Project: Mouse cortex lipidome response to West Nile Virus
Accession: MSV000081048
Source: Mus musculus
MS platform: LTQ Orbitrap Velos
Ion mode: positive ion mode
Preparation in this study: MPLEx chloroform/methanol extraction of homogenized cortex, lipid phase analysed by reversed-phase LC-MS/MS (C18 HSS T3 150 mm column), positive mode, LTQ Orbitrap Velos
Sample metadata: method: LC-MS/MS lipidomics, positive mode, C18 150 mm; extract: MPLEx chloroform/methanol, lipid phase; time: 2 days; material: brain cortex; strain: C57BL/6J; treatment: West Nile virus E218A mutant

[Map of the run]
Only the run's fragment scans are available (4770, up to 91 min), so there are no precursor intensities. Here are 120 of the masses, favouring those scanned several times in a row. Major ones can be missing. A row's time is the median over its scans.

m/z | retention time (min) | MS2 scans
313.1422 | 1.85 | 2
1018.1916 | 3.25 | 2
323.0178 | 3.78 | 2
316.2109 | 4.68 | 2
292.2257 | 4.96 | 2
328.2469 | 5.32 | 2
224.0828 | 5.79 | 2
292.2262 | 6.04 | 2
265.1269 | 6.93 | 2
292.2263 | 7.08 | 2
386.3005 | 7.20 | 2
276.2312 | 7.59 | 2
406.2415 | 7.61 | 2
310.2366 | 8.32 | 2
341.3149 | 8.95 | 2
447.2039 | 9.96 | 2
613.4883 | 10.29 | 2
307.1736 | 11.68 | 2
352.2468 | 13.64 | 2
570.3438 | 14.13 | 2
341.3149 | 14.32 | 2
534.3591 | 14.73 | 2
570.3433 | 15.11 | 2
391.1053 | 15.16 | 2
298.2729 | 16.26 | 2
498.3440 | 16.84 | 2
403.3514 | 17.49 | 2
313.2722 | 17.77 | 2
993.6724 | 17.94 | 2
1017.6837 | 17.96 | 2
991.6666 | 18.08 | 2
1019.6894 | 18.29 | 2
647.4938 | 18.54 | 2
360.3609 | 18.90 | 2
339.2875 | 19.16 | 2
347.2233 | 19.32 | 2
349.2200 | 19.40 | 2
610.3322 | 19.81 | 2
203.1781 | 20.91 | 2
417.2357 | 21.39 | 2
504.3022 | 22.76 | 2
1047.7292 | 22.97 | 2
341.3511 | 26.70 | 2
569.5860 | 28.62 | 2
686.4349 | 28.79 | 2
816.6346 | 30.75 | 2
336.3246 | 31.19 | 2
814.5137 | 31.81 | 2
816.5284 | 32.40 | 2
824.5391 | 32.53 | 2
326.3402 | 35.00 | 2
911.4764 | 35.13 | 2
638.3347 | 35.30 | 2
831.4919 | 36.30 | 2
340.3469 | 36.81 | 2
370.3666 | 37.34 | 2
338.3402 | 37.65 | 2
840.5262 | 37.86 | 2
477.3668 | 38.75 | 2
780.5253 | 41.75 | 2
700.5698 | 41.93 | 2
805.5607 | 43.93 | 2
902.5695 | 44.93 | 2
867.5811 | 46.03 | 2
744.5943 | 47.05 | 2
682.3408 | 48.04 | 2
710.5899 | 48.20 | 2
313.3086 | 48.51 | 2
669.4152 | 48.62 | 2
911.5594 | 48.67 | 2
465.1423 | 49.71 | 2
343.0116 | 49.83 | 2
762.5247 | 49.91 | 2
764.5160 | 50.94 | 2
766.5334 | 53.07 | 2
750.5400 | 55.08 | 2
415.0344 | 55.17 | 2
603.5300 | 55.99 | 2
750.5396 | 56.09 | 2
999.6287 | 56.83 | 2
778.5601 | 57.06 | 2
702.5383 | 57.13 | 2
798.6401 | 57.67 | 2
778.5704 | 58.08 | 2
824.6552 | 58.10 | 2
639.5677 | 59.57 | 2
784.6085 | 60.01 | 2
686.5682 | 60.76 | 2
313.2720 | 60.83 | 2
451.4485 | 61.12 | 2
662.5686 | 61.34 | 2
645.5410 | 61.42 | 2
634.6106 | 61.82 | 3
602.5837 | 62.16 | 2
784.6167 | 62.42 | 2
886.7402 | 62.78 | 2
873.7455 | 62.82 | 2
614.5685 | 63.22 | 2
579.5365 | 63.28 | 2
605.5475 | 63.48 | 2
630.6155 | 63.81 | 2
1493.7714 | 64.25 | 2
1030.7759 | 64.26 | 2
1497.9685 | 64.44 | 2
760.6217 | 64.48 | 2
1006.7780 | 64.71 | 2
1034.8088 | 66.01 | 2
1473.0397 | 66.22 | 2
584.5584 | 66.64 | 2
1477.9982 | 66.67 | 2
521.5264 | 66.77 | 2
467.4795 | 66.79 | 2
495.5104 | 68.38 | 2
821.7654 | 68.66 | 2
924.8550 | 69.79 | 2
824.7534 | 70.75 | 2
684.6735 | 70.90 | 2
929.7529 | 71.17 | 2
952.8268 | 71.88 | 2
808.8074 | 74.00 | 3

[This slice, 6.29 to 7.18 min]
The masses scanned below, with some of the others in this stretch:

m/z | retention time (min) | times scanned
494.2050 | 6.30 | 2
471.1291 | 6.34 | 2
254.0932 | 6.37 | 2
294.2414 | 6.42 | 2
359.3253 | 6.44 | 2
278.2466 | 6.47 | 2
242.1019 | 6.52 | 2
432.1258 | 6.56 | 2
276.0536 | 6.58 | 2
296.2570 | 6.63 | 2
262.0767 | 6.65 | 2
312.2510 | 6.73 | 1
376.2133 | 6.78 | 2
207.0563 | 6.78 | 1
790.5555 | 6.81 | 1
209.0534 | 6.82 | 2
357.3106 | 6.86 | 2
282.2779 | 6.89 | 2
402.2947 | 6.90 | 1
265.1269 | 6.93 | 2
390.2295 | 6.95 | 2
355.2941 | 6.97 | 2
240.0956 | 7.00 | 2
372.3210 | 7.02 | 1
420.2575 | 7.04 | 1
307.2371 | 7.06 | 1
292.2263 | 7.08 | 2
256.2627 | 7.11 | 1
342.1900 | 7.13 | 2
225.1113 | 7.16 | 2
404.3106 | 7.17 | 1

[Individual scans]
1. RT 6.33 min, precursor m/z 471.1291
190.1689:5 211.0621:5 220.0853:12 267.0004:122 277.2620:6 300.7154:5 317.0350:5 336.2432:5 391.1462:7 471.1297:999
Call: Tentative composition C19H30NaO8P2+. Another ion of the same compound would help confirm this.

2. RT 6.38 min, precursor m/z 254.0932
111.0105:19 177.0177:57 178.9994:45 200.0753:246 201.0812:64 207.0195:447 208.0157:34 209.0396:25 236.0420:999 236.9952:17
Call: The ion is C13H17ClNO2+. A better scan would help confirm this. Some main peaks are unassigned, so the spectrum may be mixed.

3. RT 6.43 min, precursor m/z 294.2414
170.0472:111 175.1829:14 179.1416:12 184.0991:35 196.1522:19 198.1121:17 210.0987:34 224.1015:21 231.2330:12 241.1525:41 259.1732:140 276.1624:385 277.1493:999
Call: The ion is C18H32NO2+. A better scan would help confirm this. Some main peaks are unassigned, so the spectrum may be mixed.

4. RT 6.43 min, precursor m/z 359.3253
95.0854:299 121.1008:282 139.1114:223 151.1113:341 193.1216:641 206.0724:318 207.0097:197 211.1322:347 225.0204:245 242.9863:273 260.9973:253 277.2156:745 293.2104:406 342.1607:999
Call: By mass alone: 151.1113 C10H15O+, 139.1114 C9H15O+, 121.1008 C9H13+, 95.0854 C7H11+. Formula: undetermined. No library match.

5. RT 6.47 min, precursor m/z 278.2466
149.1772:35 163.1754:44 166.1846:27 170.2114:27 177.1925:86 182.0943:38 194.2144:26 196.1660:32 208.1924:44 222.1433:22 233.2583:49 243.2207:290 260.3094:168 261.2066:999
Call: The ion is C18H32NO+. A better scan would help confirm this.

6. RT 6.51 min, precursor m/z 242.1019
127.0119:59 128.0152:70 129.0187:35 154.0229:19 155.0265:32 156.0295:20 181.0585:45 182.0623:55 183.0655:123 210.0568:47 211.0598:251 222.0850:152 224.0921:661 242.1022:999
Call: Tentative composition C11H16NO5+. A better scan would help confirm this. Confidence 0.75.
Peaks:
- 242.1022: C11H16NO5+ (precursor)
- 224.0921: C11H14NO4+ (H2O lost)
- 211.0598: C10H11O5+ (CH5N lost)
- 183.0655: C9H11O4+ (C2H5NO lost)

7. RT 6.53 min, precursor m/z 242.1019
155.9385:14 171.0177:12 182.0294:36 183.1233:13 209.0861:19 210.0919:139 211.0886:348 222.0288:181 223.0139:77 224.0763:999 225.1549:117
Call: Tentative composition C11H16NO5+. A better scan would help confirm this. Some main peaks are unassigned, so the spectrum may be mixed.

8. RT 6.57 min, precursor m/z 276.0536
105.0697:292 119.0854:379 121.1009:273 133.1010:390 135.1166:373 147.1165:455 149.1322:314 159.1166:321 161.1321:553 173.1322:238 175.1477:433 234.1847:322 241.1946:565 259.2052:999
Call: Tentative composition C13H16ClKNO+. Another ion of the same compound would help confirm this.

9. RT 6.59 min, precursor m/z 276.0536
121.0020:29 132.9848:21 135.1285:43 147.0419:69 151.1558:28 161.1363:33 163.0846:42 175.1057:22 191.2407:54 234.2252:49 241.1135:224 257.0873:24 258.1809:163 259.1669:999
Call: Tentative composition C13H16ClKNO+. Another ion of the same compound would help confirm this. Some main peaks are unassigned, so the spectrum may be mixed.

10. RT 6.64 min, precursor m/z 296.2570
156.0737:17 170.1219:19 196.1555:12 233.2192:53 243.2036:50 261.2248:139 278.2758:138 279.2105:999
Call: The ion is C18H34NO2+. A better scan would help confirm this. Some main peaks are unassigned, so the spectrum may be mixed.

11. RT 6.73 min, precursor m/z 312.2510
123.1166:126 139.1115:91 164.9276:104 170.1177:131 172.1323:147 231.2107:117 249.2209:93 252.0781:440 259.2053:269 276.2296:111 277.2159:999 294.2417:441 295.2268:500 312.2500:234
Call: The ion is C18H34NO3+. Confidence 1.00.
Peaks:
- 312.2500: C18H34NO3+ (precursor)
- 295.2268: C18H31O3+ (NH3 lost)
- 294.2417: C18H32NO2+ (H2O lost)
- 277.2159: C18H29O2+ (H2O + NH3 lost)
- 259.2053: C18H27O+ (2 H2O + NH3 lost)
- 249.2209: C17H29O+ (CH5NO2 lost)
- 231.2107: C17H27+
- 172.1323: C9H18NO2+
- 170.1177: C9H16NO2+
- 139.1115: C9H15O+
- 123.1166: C9H15+

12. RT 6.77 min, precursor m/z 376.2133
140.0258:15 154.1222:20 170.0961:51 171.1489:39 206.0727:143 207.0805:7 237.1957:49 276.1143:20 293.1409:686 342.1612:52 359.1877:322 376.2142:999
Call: Ion C21H31ClN3O+, likely [M+H]+ of C21H30ClN3O; structure open. Confidence 0.78.
Peaks:
- 376.2142: C21H31ClN3O+ (precursor)
- 359.1877: C21H28ClN2O+ (NH3 lost)
- 293.1409: C16H22ClN2O+ (C5H9N lost)
- 237.1957: C14H25N2O+
- 206.0727: C12H13ClN+
- 171.1489: C9H19N2O+
- 170.0961: C12H12N+

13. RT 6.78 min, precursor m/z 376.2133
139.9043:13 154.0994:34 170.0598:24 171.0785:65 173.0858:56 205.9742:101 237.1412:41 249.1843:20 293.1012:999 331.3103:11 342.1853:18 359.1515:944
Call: Tentative composition C21H31ClN3O+. A better scan would help confirm this. Some main peaks are unassigned, so the spectrum may be mixed.

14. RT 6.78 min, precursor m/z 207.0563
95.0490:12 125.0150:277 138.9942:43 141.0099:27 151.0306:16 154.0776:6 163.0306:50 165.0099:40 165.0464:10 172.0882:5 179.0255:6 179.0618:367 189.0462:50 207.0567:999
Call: The ion is C12H12ClO+. Confidence 0.99.
Peaks:
- 207.0567: C12H12ClO+ (precursor)
- 189.0462: C12H10Cl+ (H2O lost)
- 179.0618: C11H12Cl+ (CO lost)
- 165.0099: C9H6ClO+ (C3H6 lost)
- 163.0306: C10H8Cl+ (C2H4O lost)
- 151.0306: C9H8Cl+ (C3H4O lost)
- 141.0099: C7H6ClO+ (C5H6 lost)
- 138.9942: C7H4ClO+ (C5H8 lost)
- 125.0150: C7H6Cl+ (C5H6O lost)
Candidates, with the chance of each:
- 2-(2-chlorophenyl)-2-hydroxycyclohexan-1-one, O=C1CCCCC1(O)c1ccccc1Cl as [M+H-H2O]+ (22%)
- 2-(4-chlorophenyl)cyclohex-2-en-1-one, O=C1CCCC=C1c1ccc(Cl)cc1 as [M+H]+ (4%)
- 2-[(2-chlorophenyl)methylidene]cyclopentan-1-one, O=C1CCCC1=Cc1ccccc1Cl as [M+H]+ (4%)
- other (70%)

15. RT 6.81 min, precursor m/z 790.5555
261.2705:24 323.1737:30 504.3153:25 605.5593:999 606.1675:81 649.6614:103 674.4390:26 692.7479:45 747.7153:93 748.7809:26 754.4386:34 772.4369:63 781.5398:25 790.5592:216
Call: Tentative composition C42H81NO10P+. Confidence 0.53.
Peaks:
- 790.5592: C42H81NO10P+ (precursor)
- 605.5593: C36H78O4P+

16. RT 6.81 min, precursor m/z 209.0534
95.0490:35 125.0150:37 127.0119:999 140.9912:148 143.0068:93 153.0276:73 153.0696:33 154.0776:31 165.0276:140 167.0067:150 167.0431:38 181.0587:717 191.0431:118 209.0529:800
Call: The ion is C12H12ClO+. What was isolated is the M+2 isotope of that ion.

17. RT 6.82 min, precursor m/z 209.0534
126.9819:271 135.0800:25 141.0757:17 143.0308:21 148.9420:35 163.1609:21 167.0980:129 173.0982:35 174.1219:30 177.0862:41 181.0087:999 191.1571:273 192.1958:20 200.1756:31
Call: Tentative composition C12H12ClO+. What was isolated is the M+2 isotope of that ion.

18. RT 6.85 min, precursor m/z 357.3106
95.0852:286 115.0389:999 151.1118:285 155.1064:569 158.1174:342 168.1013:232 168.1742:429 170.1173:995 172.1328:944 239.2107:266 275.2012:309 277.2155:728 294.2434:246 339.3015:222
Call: Tentative composition C20H41N2O3+. Confidence 0.72.
Peaks:
- 339.3015: C20H39N2O2+ (H2O lost)
- 294.2434: C18H32NO2+
- 239.2107: C14H27N2O+
- 172.1328: C9H18NO2+
- 170.1173: C9H16NO2+
- 168.1742: C11H22N+
- 168.1013: C9H14NO2+
- 158.1174: C8H16NO2+
- 155.1064: C9H15O2+
- 151.1118: C10H15O+
- 115.0389: C5H7O3+
- 95.0852: C7H11+

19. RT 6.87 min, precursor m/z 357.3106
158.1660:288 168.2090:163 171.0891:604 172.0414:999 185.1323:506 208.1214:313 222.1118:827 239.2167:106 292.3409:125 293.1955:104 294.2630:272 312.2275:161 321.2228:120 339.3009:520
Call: Tentative composition C20H41N2O3+. A better scan would help confirm this. Some main peaks are unassigned, so the spectrum may be mixed.

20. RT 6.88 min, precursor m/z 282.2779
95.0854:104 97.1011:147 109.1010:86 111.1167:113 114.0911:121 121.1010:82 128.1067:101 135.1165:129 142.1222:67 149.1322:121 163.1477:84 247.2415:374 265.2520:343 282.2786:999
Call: A weak lead: FA 18:1 amide, C18H35NO, [M+H]+. Confidence 0.53.
Peaks:
- 282.2786: C18H36NO+ (precursor)
- 265.2520: C18H33O+ (NH3 lost)
- 247.2415: C18H31+ (H2O + NH3 lost)
- 149.1322: C11H17+
- 142.1222: C8H16NO+
- 135.1165: C10H15+
- 128.1067: C7H14NO+
- 121.1010: C9H13+
- 114.0911: C6H12NO+
- 111.1167: C8H15+
- 109.1010: C8H13+
- 97.1011: C7H13+
- 95.0854: C7H11+

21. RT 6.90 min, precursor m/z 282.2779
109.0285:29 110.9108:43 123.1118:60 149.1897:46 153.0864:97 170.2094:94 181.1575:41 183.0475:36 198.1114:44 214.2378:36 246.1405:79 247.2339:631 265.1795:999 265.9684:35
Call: Tentative composition C18H36NO+. Some main peaks are unassigned, so the spectrum may be mixed.

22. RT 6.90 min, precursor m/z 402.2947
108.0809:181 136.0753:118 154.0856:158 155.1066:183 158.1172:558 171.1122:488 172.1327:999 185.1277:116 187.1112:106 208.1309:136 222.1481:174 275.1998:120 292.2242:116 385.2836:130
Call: By mass alone: 158.1172 C8H16NO2+, 155.1066 C9H15O2+, 136.0753 C8H10NO+, 108.0809 C7H10N+. Candidate ion formulas, none certain: C20H40N3O5+ 0.11. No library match.

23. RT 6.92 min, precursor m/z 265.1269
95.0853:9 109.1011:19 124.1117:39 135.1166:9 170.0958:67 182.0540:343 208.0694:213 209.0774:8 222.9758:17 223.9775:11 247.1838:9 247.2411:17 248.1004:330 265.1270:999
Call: Precursor loses NH3 to 248.1004. By mass alone: 109.1011 C8H13+. Formula: undetermined. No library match.

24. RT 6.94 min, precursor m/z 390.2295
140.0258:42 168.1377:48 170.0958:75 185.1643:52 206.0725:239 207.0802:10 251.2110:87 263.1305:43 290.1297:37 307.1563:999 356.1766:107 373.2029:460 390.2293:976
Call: Precursor loses NH3 to 373.2029. By mass alone: 170.0958 C12H12N+. Candidate ion formulas, none certain: C22H33ClN3O+ 0.26. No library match.

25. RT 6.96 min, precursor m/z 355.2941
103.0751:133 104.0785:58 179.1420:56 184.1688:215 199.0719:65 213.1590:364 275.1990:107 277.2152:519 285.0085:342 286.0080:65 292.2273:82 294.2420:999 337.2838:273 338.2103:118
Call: The ion is C20H39N2O3+. Confidence 0.96.
Peaks:
- 337.2838: C20H37N2O2+ (H2O lost)
- 294.2420: C18H32NO2+ (C2H7NO lost)
- 292.2273: C18H30NO2+
- 277.2152: C18H29O2+
- 213.1590: C11H21N2O2+
- 184.1688: C11H22NO+
- 179.1420: C12H19O+
- 103.0751: C5H11O2+

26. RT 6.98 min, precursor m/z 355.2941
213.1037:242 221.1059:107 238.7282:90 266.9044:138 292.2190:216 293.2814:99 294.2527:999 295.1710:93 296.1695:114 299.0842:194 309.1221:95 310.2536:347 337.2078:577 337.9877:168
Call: The ion is C20H39N2O3+. A better scan would help confirm this.

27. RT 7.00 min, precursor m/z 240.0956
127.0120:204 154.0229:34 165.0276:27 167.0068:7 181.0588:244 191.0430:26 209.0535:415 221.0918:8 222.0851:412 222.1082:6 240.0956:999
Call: Precursor loses H2O to 222.0851, CH5N to 209.0535. Formula: undetermined. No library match.

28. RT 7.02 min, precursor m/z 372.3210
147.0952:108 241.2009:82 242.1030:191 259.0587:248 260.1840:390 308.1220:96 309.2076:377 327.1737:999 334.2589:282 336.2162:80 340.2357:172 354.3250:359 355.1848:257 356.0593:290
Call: Tentative composition C20H42N3O3+. Another ion of the same compound would help confirm this. Some main peaks are unassigned, so the spectrum may be mixed.

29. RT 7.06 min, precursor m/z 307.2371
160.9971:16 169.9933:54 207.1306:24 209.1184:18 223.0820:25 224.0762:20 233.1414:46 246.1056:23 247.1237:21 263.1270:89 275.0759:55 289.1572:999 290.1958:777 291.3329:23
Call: Tentative composition C18H31N2O2+. A better scan would help confirm this. Some main peaks are unassigned, so the spectrum may be mixed.

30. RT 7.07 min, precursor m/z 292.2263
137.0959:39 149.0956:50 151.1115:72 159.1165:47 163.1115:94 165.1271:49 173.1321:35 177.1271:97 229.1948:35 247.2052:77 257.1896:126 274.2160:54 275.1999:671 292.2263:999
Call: The ion is C18H30NO2+. Confidence 1.00.
Peaks:
- 292.2263: C18H30NO2+ (precursor)
- 275.1999: C18H27O2+ (NH3 lost)
- 274.2160: C18H28NO+ (H2O lost)
- 257.1896: C18H25O+ (H2O + NH3 lost)
- 247.2052: C17H27O+ (CH3NO lost)
- 229.1948: C17H25+ (CH5NO2 lost)
- 177.1271: C12H17O+
- 173.1321: C13H17+
- 165.1271: C11H17O+
- 163.1115: C11H15O+
- 159.1165: C12H15+
- 151.1115: C10H15O+
- 149.0956: C10H13O+
- 137.0959: C9H13O+

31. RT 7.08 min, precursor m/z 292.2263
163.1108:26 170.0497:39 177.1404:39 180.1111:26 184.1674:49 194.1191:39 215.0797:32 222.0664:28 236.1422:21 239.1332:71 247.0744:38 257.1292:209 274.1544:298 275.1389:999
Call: Tentative composition C18H30NO2+. A better scan would help confirm this. Some main peaks are unassigned, so the spectrum may be mixed.

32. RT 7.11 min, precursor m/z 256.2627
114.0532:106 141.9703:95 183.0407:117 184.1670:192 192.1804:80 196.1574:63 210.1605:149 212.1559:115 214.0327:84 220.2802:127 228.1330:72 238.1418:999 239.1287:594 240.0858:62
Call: Tentative composition C16H34NO+. A better scan would help confirm this. Some main peaks are unassigned, so the spectrum may be mixed.

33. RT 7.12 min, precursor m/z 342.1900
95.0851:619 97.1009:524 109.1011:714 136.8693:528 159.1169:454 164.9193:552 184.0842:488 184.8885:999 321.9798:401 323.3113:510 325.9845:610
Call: Tentative composition C17H28NO6+. A better scan would help confirm this.

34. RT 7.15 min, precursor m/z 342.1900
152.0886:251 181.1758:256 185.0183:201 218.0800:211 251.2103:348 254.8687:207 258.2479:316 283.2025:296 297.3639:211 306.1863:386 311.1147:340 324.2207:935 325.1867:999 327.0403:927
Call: Tentative composition C17H28NO6+. A better scan would help confirm this.

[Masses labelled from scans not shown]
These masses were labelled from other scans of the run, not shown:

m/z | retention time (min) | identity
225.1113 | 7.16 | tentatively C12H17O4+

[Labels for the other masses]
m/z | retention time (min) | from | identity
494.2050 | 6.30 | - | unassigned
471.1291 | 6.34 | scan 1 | tentatively C19H30NaO8P2+
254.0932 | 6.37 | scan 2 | probably C13H17ClNO2+ (the spectrum may be mixed)
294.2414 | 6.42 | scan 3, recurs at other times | probably C18H32NO2+ (the spectrum may be mixed) (perhaps background, or a peak's tail)
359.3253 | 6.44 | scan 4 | unassigned
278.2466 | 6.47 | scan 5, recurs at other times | probably C18H32NO+ (perhaps background, or a peak's tail)
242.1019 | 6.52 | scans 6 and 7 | tentatively C11H16NO5+
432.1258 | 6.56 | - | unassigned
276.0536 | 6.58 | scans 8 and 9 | tentatively C13H16ClKNO+
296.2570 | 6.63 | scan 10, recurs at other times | probably C18H34NO2+ (the spectrum may be mixed) (perhaps background, or a peak's tail)
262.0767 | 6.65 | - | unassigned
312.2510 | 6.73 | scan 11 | C18H34NO3+
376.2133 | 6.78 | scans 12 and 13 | probably C21H30ClN3O [M+H]+
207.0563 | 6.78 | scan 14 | C12H12ClO+
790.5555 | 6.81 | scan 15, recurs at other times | tentatively C42H81NO10P+ (perhaps background, or a peak's tail)
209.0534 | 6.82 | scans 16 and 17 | perhaps an isotope peak of C12H12ClO+
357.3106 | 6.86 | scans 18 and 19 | tentatively C20H41N2O3+
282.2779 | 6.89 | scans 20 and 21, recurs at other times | tentatively FA 18:1 amide, C18H35NO [M+H]+, usually a lab contaminant (perhaps background, or a peak's tail)
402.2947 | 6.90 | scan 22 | unassigned
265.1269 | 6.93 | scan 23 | unassigned
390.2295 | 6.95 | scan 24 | unassigned
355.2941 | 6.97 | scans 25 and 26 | C20H39N2O3+
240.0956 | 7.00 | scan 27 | unassigned
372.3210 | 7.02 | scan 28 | tentatively C20H42N3O3+ (the spectrum may be mixed)
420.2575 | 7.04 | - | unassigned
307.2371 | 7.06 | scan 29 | tentatively C18H31N2O2+ (the spectrum may be mixed)
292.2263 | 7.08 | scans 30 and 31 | C18H30NO2+
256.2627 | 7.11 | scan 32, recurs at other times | tentatively C16H34NO+ (the spectrum may be mixed) (perhaps background, or a peak's tail)
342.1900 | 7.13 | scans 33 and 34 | tentatively C17H28NO6+
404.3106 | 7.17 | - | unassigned